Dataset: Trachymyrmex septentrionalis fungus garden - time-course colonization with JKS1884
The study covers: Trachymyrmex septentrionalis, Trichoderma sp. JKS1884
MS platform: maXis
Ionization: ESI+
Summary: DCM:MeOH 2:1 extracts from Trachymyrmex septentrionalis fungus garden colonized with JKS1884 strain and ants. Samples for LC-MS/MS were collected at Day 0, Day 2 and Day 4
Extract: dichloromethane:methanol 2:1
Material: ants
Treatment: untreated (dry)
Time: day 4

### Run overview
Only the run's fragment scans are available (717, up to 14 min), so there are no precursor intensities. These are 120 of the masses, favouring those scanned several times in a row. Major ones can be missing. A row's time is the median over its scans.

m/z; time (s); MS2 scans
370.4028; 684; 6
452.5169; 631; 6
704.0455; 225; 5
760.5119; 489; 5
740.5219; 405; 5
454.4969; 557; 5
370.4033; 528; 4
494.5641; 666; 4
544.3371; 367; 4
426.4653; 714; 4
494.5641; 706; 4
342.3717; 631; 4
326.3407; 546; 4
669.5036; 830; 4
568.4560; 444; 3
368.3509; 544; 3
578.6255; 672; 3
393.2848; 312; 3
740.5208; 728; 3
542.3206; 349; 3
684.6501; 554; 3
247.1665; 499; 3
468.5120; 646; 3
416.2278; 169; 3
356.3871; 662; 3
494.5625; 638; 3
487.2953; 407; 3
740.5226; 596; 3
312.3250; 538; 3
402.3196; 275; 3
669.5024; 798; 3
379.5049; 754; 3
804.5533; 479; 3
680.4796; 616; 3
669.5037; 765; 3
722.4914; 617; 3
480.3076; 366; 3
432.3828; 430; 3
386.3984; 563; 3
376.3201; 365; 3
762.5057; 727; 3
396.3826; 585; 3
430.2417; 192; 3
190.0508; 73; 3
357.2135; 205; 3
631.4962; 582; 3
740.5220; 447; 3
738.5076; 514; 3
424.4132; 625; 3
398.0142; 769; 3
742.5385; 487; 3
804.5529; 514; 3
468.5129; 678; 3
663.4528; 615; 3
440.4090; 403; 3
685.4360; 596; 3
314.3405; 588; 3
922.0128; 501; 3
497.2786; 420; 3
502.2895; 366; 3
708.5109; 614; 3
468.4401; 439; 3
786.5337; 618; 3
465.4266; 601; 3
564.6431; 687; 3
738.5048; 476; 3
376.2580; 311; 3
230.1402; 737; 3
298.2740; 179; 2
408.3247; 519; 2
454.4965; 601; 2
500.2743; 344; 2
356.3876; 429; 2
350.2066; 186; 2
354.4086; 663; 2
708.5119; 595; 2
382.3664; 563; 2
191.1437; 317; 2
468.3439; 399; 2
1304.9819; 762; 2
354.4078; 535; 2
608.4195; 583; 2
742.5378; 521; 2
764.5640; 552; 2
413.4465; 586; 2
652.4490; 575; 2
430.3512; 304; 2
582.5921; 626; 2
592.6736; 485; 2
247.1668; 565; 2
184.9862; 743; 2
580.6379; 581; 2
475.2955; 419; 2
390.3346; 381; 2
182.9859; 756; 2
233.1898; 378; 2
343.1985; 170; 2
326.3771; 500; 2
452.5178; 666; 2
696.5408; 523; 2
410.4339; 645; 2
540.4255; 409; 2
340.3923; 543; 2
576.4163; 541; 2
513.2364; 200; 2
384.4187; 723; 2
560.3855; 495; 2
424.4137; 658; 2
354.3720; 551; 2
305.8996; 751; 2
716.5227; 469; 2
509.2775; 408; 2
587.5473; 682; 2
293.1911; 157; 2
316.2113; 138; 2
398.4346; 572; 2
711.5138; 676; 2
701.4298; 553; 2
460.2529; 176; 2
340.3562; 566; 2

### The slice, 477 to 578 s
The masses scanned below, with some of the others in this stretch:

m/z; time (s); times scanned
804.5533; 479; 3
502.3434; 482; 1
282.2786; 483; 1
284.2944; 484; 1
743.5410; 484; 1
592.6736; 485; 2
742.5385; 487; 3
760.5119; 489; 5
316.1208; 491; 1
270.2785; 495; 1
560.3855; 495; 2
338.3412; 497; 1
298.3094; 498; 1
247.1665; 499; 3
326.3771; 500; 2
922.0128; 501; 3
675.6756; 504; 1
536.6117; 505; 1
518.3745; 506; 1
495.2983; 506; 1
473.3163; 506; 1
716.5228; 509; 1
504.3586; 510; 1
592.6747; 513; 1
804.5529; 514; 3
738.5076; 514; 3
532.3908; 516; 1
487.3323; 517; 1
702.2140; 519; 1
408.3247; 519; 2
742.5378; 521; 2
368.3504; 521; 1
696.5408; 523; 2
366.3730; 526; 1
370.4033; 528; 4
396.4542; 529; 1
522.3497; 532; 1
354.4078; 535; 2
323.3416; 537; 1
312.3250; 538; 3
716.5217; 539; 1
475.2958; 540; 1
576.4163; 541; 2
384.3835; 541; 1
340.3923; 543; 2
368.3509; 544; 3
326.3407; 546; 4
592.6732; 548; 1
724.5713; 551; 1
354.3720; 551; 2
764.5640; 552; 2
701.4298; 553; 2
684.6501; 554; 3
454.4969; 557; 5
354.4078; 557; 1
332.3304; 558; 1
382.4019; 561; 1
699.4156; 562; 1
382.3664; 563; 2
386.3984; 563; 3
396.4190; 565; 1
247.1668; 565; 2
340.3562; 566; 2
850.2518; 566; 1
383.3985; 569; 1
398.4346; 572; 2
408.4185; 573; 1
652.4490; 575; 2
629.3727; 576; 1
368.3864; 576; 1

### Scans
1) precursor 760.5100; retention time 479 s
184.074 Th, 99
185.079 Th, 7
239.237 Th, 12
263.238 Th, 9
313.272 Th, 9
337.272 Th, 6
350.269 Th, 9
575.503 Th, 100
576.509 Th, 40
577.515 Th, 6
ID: Level 3: PS 34:2 | C40H74NO10P | [M+H]+.
Fragment ions: 575.503 = C37H67O4+ loss of C3H8NO6P; 263.238 = C18H31O+; 239.237 = C16H31O+

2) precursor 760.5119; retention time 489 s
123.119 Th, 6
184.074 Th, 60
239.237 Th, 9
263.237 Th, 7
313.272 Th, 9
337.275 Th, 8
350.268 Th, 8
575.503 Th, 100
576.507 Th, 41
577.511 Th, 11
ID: Lipid: PS 34:2 (C40H74NO10P, [M+H]+). Sum composition; the individual chains are not resolved.
Fragment ions: 575.503 = C37H67O4+ loss of C3H8NO6P; 337.275 = C21H37O3+; 263.237 = C18H31O+; 239.237 = C16H31O+

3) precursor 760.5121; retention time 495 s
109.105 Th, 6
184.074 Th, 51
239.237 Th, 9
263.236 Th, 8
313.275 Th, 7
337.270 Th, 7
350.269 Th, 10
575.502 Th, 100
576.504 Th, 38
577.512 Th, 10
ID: Fragments are those of a phosphatidylserine. Mass fits PS 34:2, C40H74NO10P, as [M+H]+.
Fragment ions: 350.269 = C21H36NO3+; 313.275 = C19H37O3+; 239.237 = C16H31O+

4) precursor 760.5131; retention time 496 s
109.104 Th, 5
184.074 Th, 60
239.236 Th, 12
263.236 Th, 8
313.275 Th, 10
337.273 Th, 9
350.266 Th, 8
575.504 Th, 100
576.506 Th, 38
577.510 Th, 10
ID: Level 3: PS 34:2 | C40H74NO10P | [M+H]+.
Fragment ions: 575.504 = C37H67O4+ loss of C3H8NO6P; 337.273 = C21H37O3+; 313.275 = C19H37O3+

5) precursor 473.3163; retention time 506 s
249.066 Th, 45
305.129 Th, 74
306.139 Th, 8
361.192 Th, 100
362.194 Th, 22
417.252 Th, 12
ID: Formula candidates: C31H41N2O2+, score 0.23.

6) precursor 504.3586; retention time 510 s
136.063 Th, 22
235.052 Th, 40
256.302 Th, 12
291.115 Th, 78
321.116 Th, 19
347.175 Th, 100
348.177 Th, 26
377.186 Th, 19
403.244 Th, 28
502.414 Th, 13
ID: Best ion formula, uncertain: C30H51NO3P+. This scan alone may not settle the call.

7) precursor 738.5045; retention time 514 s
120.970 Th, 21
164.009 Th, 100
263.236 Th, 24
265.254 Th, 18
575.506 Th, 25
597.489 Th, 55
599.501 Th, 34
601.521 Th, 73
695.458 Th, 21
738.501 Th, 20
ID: Best ion formula, uncertain: C39H74NNaO8P+. Class: Glycerophospholipids.
Fragment ions: 738.501 = C39H74NNaO8P+ precursor; 695.458 = C36H67NNaO8P+•; 601.521 = C37H70NaO4+ loss of C2H4NO4P; 599.501 = C37H68NaO4+ loss of C2H6NO4P; 265.254 = C18H33O+; 263.236 = C16H32NaO+; 164.009 = C2H8NNaO4P+; 120.970 = C2H2O4P+

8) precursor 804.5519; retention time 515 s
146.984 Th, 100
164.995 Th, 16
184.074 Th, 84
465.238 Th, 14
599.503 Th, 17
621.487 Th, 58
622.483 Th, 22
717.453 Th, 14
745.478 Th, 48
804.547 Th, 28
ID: A weak lead: PC 36:4, C44H80NO8P, [M+Na]+.
Fragment ions: 804.547 = C44H80NNaO8P+ precursor; 745.478 = C41H71NaO8P+ loss of C3H9N; 717.453 = C39H67NaO8P+ loss of C5H13N; 146.984 = C4H4O4P+

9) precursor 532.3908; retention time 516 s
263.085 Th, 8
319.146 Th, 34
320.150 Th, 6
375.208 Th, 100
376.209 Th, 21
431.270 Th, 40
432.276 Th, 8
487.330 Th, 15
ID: Best ion formula, uncertain: C32H55NO3P+. This scan alone may not settle the call.

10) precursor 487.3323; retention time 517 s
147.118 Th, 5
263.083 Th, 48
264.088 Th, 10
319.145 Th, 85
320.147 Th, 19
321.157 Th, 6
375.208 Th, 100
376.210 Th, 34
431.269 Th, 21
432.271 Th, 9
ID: Best ion formula, uncertain: C30H48O3P+. This scan alone may not settle the call.

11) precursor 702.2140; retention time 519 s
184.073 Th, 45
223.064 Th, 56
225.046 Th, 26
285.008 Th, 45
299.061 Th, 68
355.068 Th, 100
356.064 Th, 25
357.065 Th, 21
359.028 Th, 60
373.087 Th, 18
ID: Reads as siloxane background ion.

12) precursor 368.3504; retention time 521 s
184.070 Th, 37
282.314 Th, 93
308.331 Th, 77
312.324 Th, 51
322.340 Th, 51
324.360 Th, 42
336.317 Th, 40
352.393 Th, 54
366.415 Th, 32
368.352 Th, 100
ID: Losses from the precursor: C2H4O2 to 308.331.

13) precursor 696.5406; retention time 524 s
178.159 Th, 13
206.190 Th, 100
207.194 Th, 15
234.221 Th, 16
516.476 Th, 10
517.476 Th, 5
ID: A weak lead: HexCer 34:3;O2, C40H73NO8, [M+H]+.
Fragment ions: 206.190 = C14H24N+; 178.159 = C12H20N+

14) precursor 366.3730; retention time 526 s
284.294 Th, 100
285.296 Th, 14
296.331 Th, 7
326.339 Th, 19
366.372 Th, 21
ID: Composition C24H48NO+; not identified further. This scan alone may not settle the call.

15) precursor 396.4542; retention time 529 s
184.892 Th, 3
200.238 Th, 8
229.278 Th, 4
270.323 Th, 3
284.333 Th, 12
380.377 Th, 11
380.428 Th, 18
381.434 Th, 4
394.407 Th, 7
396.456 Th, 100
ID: Best ion formula, uncertain: C27H58N+. This scan alone may not settle the call.

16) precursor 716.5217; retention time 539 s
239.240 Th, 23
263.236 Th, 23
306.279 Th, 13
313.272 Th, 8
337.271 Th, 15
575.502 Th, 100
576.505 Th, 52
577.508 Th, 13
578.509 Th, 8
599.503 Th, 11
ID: Composition C39H75NO8P+; not identified further. Class: Glycerophospholipids. This scan alone may not settle the call.
Fragment ions: 576.505 = C36H66NO4+ loss of C3H9O4P; 306.279 = C20H36NO+

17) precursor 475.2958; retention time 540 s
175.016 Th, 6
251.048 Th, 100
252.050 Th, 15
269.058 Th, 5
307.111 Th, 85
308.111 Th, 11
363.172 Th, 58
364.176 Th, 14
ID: Likely formula C28H43O4P ([M+H]+, ion C28H44O4P+). Class: Organic phosphoric acids and derivatives.
Fragment ions: 363.172 = C20H28O4P+ loss of C8H16; 307.111 = C16H20O4P+ loss of C12H24; 251.048 = C12H12O4P+; 175.016 = C6H8O4P+

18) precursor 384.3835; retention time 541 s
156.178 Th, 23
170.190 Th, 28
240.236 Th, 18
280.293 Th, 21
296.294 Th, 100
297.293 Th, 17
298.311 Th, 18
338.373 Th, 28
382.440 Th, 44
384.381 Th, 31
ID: Best ion formula, uncertain: C24H50NO2+.

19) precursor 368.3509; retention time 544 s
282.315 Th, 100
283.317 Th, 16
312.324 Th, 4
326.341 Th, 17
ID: Composition C23H46NO2+; not identified further. This scan alone may not settle the call.

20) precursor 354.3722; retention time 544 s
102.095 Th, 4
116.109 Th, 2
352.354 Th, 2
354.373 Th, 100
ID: Best ion formula, uncertain: C23H48NO+. This scan alone may not settle the call.

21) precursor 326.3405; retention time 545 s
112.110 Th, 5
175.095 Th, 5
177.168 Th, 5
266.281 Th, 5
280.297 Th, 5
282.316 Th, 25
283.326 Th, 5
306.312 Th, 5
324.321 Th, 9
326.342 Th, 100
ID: Best ion formula, uncertain: C21H44NO+.

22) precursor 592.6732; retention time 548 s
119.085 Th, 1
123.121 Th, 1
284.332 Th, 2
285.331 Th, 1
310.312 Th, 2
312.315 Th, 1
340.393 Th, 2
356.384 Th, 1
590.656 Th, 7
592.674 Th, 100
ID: Composition C41H86N+; not identified further. This scan alone may not settle the call.

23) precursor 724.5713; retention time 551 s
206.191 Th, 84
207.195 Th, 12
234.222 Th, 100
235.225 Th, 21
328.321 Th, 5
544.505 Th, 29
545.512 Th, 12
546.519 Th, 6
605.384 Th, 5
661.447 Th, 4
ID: A weak lead: HexCer 36:3;O2, C42H77NO8, [M+H]+.
Fragment ions: 545.512 = C40H65+; 544.505 = C40H64+•; 328.321 = C20H42NO2+; 234.222 = C16H28N+; 206.191 = C14H24N+

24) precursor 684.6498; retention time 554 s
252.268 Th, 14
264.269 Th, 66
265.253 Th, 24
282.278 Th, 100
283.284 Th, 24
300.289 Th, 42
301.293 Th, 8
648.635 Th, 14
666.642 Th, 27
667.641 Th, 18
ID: Composition C42H86NO5+; not identified further. This scan alone may not settle the call.

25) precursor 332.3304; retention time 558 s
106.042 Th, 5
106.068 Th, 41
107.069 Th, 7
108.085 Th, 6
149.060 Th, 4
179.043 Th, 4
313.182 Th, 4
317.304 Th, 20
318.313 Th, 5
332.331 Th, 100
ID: Composition C23H42N+; not identified further. This scan alone may not settle the call.

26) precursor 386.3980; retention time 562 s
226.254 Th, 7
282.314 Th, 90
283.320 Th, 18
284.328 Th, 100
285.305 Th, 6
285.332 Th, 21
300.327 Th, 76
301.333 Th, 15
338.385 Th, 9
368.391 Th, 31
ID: Best ion formula, uncertain: C24H52NO2+. Another ion of the same compound would help confirm this.

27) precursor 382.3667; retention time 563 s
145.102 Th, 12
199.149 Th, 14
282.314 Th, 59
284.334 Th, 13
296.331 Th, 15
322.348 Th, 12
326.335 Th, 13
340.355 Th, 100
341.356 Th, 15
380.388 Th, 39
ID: Composition C24H48NO2+; not identified further. This scan alone may not settle the call.

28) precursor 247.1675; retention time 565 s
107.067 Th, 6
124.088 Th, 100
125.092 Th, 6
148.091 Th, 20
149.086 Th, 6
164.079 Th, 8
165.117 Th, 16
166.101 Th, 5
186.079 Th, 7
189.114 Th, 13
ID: Best ion formula, uncertain: C12H19N6+. This spectrum alone may not be enough to confirm it.
Fragment ions: 189.114 = C10H13N4+ loss of C2H6N2; 124.088 = C6H10N3+ loss of C6H9N3

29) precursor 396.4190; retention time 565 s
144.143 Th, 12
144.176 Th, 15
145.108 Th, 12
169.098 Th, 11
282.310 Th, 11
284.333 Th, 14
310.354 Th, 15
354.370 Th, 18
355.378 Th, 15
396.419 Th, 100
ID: Best ion formula, uncertain: C26H54NO+.

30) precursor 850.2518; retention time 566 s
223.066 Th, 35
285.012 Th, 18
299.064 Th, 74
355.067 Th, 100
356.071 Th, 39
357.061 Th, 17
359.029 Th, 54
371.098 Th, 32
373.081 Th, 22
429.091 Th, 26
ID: Reads as siloxane background ion.

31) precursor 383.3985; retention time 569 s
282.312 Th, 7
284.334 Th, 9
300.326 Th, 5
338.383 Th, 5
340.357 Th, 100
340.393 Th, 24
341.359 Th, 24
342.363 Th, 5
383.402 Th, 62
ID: Best ion formula, uncertain: C24H51N2O+. This scan alone may not settle the call.

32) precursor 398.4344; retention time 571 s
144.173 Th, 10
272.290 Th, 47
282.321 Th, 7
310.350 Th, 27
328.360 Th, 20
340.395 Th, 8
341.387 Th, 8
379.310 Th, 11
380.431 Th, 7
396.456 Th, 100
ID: Best ion formula, uncertain: C26H56NO+. Much of the strong signal is not assigned to this ion.

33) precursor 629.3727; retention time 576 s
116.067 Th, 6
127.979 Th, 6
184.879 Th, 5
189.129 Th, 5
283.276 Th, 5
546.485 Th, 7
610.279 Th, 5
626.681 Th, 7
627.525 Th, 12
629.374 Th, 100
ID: Best ion formula, uncertain: C38H55NaO4P+. Another ion of the same compound would help confirm this.

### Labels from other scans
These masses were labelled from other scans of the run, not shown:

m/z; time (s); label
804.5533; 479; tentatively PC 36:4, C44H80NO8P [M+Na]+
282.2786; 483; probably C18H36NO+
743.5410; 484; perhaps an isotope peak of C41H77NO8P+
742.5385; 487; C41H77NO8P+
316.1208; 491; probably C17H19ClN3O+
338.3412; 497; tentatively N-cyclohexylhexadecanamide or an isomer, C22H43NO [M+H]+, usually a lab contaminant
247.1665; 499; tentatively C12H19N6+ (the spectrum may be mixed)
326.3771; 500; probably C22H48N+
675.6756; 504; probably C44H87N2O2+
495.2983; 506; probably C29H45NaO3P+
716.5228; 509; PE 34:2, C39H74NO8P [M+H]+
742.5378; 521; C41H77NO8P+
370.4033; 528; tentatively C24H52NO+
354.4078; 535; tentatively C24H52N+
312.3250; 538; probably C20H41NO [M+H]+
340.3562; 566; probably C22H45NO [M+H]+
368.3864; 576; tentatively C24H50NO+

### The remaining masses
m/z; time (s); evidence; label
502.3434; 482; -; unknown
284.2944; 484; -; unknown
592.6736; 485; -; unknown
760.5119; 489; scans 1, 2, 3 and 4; PS 34:2, C40H74NO10P [M+H]+
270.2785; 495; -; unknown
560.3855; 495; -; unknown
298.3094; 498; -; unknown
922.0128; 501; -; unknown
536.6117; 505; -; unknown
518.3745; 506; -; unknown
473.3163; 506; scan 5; unknown
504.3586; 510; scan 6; tentatively C30H51NO3P+
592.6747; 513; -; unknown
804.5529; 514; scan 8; tentatively PC 36:4, C44H80NO8P [M+Na]+
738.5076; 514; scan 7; tentatively C39H74NNaO8P+
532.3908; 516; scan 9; tentatively C32H55NO3P+
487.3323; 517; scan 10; tentatively C30H48O3P+
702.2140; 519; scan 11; probably a siloxane background ion
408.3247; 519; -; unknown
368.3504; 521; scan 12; unknown
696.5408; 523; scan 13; tentatively HexCer 34:3;O2, C40H73NO8 [M+H]+
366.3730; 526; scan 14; probably C24H48NO+
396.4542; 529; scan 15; tentatively C27H58N+
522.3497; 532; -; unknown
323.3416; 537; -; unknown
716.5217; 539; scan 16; probably C39H75NO8P+
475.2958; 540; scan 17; probably C28H43O4P [M+H]+
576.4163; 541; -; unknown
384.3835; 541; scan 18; tentatively C24H50NO2+
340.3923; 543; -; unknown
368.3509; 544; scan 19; probably C23H46NO2+
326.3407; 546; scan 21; tentatively C21H44NO+
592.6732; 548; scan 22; probably C41H86N+
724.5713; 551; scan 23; tentatively HexCer 36:3;O2, C42H77NO8 [M+H]+
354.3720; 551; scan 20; tentatively C23H48NO+
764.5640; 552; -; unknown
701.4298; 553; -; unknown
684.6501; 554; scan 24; probably C42H86NO5+
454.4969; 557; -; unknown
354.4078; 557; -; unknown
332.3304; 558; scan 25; probably C23H42N+
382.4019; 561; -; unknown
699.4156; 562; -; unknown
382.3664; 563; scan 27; probably C24H48NO2+
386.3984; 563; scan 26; tentatively C24H52NO2+
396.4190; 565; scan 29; tentatively C26H54NO+
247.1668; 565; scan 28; tentatively C12H19N6+
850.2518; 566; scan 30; probably a siloxane background ion
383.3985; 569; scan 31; tentatively C24H51N2O+
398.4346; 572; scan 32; tentatively C26H56NO+ (the spectrum may be mixed)
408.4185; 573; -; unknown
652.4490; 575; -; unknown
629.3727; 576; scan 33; tentatively C38H55NaO4P+